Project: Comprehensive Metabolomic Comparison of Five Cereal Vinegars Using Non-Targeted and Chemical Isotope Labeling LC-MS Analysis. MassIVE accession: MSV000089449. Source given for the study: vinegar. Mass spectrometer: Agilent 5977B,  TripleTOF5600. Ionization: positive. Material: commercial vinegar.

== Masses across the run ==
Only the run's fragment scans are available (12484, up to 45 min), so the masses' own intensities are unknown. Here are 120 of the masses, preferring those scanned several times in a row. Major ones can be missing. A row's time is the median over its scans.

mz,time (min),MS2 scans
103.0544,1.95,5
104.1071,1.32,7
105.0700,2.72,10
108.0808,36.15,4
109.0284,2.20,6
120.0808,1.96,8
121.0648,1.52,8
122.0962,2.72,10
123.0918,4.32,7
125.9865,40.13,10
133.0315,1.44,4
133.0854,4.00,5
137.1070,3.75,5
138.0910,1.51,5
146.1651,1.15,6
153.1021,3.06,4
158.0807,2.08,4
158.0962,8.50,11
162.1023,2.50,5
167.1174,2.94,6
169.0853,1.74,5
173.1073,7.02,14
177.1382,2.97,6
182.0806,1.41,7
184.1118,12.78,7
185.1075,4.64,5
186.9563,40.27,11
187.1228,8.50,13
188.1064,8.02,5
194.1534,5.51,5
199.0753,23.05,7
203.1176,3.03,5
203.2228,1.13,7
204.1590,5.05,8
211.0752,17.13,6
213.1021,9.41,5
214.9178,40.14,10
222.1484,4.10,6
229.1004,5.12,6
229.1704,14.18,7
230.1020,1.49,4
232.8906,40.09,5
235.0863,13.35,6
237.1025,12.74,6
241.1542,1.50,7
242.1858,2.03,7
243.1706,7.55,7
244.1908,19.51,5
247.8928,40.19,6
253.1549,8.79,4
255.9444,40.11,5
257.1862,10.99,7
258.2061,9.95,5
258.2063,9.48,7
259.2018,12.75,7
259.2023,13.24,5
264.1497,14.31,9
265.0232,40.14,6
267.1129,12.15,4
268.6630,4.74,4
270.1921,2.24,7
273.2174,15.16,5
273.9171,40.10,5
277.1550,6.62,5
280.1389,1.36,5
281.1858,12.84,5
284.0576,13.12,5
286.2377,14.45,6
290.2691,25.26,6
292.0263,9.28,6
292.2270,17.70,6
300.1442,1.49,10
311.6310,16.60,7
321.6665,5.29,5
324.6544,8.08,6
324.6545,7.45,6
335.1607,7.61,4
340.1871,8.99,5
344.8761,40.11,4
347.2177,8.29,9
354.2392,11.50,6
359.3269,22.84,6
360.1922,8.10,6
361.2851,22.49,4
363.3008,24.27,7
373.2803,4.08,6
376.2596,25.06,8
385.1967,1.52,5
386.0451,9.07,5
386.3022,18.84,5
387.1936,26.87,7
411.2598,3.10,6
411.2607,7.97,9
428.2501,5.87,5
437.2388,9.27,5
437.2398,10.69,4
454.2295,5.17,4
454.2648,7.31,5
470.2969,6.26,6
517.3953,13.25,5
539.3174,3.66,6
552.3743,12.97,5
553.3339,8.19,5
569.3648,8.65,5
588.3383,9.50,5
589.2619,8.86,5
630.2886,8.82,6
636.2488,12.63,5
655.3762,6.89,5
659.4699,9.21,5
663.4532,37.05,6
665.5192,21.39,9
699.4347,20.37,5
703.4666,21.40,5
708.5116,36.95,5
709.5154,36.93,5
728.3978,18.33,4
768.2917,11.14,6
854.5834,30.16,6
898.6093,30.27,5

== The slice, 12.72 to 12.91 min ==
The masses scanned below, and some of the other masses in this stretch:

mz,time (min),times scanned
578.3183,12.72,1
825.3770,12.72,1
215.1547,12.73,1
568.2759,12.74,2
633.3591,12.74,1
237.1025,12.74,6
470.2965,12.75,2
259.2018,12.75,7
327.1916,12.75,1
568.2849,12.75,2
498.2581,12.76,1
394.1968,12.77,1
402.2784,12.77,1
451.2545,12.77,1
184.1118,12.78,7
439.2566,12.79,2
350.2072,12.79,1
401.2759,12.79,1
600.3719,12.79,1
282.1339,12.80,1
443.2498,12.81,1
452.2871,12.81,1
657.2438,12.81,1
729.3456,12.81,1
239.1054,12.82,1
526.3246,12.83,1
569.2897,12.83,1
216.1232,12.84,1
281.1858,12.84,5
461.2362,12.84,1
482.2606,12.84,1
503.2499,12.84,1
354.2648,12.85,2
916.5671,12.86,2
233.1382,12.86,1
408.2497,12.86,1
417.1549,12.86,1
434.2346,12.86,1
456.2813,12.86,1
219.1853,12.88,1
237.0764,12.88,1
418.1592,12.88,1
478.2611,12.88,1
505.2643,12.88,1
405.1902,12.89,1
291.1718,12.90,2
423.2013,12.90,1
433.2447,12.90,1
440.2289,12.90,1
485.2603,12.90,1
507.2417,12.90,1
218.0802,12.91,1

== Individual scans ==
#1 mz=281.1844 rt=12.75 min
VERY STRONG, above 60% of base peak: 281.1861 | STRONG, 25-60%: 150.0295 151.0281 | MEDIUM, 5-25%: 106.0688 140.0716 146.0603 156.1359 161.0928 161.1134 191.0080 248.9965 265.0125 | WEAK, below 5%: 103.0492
Tentative composition C15H25N2O3+. This scan alone may not settle the call.

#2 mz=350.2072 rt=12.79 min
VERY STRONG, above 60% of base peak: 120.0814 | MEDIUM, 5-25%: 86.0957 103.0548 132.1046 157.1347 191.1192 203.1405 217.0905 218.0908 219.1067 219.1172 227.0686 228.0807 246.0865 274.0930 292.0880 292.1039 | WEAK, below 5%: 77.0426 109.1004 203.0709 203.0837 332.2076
C18H28N3O4+; most likely C18H27N3O4 as [M+H]+. No structure assigned.
Ranked candidates for C18H27N3O4 [M+H]+:
- Phe-Ala-Ile, CCC(C)C(NC(=O)C(C)NC(=O)C(N)Cc1ccccc1)C(=O)O: 0.32
- Ala-Phe-Ile, CCC(C)C(NC(=O)C(Cc1ccccc1)NC(=O)C(C)N)C(=O)O: 0.07
- Ala-Phe-Leu, CC(C)CC(NC(=O)C(Cc1ccccc1)NC(=O)C(C)N)C(=O)O: 0.06
- Phe-Ile-Ala, CCC(C)C(NC(=O)C(N)Cc1ccccc1)C(=O)NC(C)C(=O)O: 0.06
- none of these: 0.49

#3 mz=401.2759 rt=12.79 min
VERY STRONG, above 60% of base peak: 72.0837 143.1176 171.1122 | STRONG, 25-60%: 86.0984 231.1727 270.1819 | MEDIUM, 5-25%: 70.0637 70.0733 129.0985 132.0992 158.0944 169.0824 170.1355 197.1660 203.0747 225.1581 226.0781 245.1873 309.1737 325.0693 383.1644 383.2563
C19H37N4O5+; most likely C19H36N4O5 as [M+H]+. No structure assigned.
Ranked candidates for C19H36N4O5 [M+H]+:
- CC(C)CC(NC(=O)C(NC(=O)C(C)NC(=O)C(N)C(C)C)C(C)C)C(=O)O (in silico): 0.14
- CCC(C)C(NC(=O)C(NC(=O)C(C)NC(=O)C(N)C(C)C)C(C)C)C(=O)O: 0.11
- none of these: 0.75

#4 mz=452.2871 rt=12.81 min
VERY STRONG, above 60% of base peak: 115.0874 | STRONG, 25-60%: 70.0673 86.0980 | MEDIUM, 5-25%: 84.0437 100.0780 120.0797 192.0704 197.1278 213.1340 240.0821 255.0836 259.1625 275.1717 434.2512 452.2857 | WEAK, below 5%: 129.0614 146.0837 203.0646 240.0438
Likely CC(C)CC(NC(=O)C1CCC(=O)N1)C(=O)NC(CC(C)C)C(=O)N1CCCC1C(N)=O or a close isomer (C22H37N5O5, [M+H]+). Class: Polypeptides.

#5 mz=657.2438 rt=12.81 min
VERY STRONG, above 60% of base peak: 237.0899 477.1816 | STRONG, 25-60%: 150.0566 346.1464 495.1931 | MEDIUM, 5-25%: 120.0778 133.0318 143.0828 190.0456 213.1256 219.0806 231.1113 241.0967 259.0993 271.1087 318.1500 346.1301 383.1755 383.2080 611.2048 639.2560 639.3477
Losses from the precursor: C6H10O5 to 495.1931, C6H12O6 to 477.1816.

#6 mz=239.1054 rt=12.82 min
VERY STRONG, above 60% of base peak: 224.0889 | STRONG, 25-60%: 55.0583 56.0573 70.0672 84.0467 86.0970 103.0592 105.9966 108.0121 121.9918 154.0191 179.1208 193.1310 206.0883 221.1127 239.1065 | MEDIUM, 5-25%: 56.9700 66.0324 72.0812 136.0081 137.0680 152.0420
Low-mass fragments fit 86.0970 C5H12N+, 72.0812 C4H10N+.

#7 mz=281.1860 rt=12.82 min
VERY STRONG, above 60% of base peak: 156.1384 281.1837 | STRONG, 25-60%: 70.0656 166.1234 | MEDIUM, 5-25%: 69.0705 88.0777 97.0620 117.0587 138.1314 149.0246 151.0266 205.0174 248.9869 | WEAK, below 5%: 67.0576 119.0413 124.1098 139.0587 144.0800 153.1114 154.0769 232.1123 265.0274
Tentative composition C15H25N2O3+. This scan alone may not settle the call.

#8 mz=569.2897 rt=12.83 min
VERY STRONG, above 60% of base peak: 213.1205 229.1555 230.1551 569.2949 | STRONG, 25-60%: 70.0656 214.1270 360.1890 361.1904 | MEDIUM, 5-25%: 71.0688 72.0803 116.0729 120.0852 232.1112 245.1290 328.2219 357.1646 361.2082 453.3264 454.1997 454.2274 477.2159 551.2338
Low-mass fragments fit 72.0803 C4H10N+, 70.0656 C4H8N+.

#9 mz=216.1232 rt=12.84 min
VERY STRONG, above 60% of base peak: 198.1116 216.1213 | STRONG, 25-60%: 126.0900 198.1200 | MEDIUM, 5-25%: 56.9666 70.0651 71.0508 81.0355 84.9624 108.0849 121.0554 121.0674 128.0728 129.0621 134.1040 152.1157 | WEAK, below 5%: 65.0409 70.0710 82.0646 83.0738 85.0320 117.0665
Losses from the precursor: C6H10O4 to 70.0651. Tentative composition C10H18NO4+.

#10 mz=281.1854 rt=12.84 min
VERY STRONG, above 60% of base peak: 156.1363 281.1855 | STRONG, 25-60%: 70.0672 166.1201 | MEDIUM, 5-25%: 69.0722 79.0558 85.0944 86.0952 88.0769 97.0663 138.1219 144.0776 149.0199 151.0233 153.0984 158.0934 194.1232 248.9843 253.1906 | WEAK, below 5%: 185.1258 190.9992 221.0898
Tentative composition C15H25N2O3+. This scan alone may not settle the call. Some main peaks are unassigned, so the spectrum may be mixed.

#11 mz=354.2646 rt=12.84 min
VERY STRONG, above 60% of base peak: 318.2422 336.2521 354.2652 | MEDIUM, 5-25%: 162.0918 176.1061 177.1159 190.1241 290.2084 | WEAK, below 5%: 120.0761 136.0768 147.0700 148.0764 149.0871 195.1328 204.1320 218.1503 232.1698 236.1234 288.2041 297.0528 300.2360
C20H36NO4+; most likely C20H35NO4 as [M+H]+. No structure assigned.

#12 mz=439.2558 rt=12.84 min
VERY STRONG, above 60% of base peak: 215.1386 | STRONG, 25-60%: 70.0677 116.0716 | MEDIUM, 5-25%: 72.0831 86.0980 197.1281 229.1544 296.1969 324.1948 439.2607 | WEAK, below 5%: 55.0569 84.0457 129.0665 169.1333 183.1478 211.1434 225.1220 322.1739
C21H35N4O6+; most likely C21H34N4O6 as [M+H]+. No structure assigned. Class: Polypeptides.
Ranked candidates for C21H34N4O6 [M+H]+:
- CCC(C)C(NC(=O)C1CCC(=O)N1)C(=O)N1CCCC1C(=O)NC(C(=O)O)C(C)C (in silico): 0.07
- CC(C)CC(NC(=O)C1CCC(=O)N1)C(=O)N1CCCC1C(=O)NC(C(=O)O)C(C)C (in silico): 0.05
- none of these: 0.88

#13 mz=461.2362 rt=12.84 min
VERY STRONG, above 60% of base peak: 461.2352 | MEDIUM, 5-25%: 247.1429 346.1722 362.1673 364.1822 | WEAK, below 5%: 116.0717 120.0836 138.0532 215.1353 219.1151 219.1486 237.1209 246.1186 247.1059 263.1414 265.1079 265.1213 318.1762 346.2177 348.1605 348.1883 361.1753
Appears at about the same time as scan 12, and the two masses fit one molecule, C21H34N4O6, as [M+H]+ there and [M+Na]+ here. That would make the ion C21H34N4NaO6+.

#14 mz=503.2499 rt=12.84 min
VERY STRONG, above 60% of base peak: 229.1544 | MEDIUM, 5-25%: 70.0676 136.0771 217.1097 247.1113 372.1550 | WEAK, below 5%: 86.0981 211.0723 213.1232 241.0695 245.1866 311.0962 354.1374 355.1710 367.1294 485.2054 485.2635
C25H35N4O7+; most likely C25H34N4O7 as [M+H]+. No structure assigned. Class: Polypeptides.

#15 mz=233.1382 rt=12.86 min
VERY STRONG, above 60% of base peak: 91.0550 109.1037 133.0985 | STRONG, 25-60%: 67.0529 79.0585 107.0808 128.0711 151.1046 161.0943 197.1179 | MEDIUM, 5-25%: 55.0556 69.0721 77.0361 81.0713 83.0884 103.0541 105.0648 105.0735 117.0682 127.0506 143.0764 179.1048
Losses from the precursor: 2 H2O to 197.1179. Tentative composition C11H21O5+. This ion alone may not settle the call. Some main peaks are unassigned, so the spectrum may be mixed.

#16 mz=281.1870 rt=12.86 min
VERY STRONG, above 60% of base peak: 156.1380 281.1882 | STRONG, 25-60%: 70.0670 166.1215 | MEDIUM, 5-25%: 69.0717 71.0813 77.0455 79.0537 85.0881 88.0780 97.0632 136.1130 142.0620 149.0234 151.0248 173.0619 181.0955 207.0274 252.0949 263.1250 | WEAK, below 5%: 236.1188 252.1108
Tentative composition C15H25N2O3+. This scan alone may not settle the call.

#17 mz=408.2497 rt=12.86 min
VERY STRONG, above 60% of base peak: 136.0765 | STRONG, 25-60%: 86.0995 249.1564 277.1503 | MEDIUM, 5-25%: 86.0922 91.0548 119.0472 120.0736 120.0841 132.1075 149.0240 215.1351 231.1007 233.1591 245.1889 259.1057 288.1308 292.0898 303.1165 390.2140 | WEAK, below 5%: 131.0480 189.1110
C21H34N3O5+; most likely C21H33N3O5 as [M+H]+. No structure assigned.
Ranked candidates for C21H33N3O5 [M+H]+:
- Tyr-Leu-Leu, CC(C)CC(NC(=O)C(CC(C)C)NC(=O)C(N)Cc1ccc(O)cc1)C(=O)O: 0.20
- Neurotensin 11-13, CCC(C)C(NC(=O)C(N)Cc1ccc(O)cc1)C(=O)NC(CC(C)C)C(=O)O: 0.08
- Tyr-Ile-Ile, CCC(C)C(NC(=O)C(NC(=O)C(N)Cc1ccc(O)cc1)C(C)CC)C(=O)O: 0.06
- Leu-Tyr-Ile, CCC(C)C(NC(=O)C(Cc1ccc(O)cc1)NC(=O)C(N)CC(C)C)C(=O)O: 0.06
- Tyr-Leu-Ile, CCC(C)C(NC(=O)C(CC(C)C)NC(=O)C(N)Cc1ccc(O)cc1)C(=O)O: 0.04
- none of these: 0.56

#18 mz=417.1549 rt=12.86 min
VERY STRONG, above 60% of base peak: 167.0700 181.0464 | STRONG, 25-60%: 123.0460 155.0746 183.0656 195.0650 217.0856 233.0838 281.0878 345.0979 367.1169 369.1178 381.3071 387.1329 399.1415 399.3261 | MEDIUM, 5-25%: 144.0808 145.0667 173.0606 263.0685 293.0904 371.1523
Ion formula C22H25O8+; adduct and structure open. This scan alone may not settle the call.

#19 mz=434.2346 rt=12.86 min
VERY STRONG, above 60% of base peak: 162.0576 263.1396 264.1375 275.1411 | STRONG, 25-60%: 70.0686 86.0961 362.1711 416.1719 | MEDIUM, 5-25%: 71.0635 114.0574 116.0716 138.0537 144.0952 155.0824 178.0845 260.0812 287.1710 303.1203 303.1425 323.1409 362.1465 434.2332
Low-mass fragments fit 116.0716 C5H10NO2+, 86.0961 C5H12N+.

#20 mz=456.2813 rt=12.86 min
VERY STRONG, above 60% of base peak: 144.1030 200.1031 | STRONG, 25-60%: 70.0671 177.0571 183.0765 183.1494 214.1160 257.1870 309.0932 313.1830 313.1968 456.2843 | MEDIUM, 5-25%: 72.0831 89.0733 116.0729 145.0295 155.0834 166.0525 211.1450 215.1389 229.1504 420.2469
Tentative composition C21H38N5O6+. This ion alone may not settle the call.

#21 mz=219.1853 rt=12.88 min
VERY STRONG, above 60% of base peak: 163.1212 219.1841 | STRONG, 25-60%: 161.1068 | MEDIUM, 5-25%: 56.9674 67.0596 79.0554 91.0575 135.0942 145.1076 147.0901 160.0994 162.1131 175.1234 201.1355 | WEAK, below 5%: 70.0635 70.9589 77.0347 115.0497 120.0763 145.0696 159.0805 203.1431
Tentative composition C14H23N2+. Some main peaks are unassigned, so the spectrum may be mixed.

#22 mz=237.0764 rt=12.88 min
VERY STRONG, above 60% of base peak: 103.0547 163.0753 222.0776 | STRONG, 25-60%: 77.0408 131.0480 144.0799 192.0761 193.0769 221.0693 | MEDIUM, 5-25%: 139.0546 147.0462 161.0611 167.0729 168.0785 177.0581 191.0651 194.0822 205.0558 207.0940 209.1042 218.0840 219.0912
Losses from the precursor: C2H2O3 to 163.0753. Tentative composition C12H13O5+.

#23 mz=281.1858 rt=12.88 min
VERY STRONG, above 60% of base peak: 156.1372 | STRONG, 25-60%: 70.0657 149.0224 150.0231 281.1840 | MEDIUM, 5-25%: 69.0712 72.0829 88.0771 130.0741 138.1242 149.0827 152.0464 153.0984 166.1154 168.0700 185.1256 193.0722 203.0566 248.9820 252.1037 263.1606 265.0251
C15H25N2O3+; most likely C15H24N2O3 as [M+H]+. No structure assigned. Class: Carboxylic acids and derivatives.

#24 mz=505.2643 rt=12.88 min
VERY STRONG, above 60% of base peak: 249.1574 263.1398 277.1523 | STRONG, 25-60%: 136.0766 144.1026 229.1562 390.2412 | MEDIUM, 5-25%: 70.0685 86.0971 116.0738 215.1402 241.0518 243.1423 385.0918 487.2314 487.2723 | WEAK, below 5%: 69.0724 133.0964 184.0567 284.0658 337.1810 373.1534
Tentative composition C25H37N4O7+.

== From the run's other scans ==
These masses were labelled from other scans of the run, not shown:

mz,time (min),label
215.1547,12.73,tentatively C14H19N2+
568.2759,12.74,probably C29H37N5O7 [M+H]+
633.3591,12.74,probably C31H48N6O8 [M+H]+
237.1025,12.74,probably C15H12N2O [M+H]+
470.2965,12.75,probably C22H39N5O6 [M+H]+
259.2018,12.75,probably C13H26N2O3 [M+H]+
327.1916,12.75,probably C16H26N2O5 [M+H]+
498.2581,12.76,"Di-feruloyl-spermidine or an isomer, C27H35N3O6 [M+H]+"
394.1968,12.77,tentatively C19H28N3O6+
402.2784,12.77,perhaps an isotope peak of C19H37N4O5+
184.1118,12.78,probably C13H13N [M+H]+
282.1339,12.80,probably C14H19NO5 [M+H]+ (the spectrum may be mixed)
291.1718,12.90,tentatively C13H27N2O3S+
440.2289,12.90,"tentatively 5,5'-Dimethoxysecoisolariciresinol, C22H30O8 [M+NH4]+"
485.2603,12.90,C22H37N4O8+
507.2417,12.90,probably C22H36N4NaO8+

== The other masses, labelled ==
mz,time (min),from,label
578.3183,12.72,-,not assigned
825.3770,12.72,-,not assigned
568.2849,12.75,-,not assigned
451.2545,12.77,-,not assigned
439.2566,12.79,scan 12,probably C21H34N4O6 [M+H]+
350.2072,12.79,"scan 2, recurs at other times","probably C18H27N3O4 [M+H]+ (perhaps background, or a peak's tail)"
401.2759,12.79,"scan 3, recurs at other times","probably C19H36N4O5 [M+H]+ (perhaps background, or a peak's tail)"
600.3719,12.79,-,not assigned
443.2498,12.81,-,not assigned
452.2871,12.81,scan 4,"likely CC(C)CC(NC(=O)C1CCC(=O)N1)C(=O)NC(CC(C)C)C(=O)N1CCCC1C(N)=O or an isomer, C22H37N5O5 [M+H]+"
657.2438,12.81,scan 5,not assigned
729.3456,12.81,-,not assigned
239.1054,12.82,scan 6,not assigned
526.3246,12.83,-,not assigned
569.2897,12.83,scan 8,not assigned
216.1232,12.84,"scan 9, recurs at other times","tentatively C10H18NO4+ (perhaps background, or a peak's tail)"
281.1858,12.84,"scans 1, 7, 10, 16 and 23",probably C15H24N2O3 [M+H]+
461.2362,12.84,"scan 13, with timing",probably [M+Na]+ of the molecule that gives 439.2566 (C21H34N4O6)
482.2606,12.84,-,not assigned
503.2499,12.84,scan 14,probably C25H34N4O7 [M+H]+
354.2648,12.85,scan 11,probably C20H35NO4 [M+H]+
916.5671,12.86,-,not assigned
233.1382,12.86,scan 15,tentatively C11H21O5+ (the spectrum may be mixed)
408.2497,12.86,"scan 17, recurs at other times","probably C21H33N3O5 [M+H]+ (perhaps background, or a peak's tail)"
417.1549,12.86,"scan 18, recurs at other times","probably C22H25O8+ (perhaps background, or a peak's tail)"
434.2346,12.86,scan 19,not assigned
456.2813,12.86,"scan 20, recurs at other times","tentatively C21H38N5O6+ (perhaps background, or a peak's tail)"
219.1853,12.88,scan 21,tentatively C14H23N2+ (the spectrum may be mixed)
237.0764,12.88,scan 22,tentatively C12H13O5+
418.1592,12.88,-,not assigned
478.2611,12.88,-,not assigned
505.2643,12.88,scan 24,tentatively C25H37N4O7+
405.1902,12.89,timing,"probably [M+H-H2O]+ of the molecule that gives 440.2289 (tentatively 5,5'-Dimethoxysecoisolariciresinol)"
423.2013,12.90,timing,"probably [M+H]+ of the molecule that gives 440.2289 (tentatively 5,5'-Dimethoxysecoisolariciresinol)"
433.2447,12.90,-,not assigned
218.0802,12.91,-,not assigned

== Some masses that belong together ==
- At 12.79 min, 2 masses probably come from one molecule, C21H34N4O6: 439.2566 [M+H]+ and 461.2362 [M+Na]+.
- At 12.90 min, 3 masses probably come from one molecule, tentatively 5,5'-Dimethoxysecoisolariciresinol (C22H30O8): 440.2289 [M+NH4]+, 423.2013 [M+H]+ and 405.1902 [M+H-H2O]+.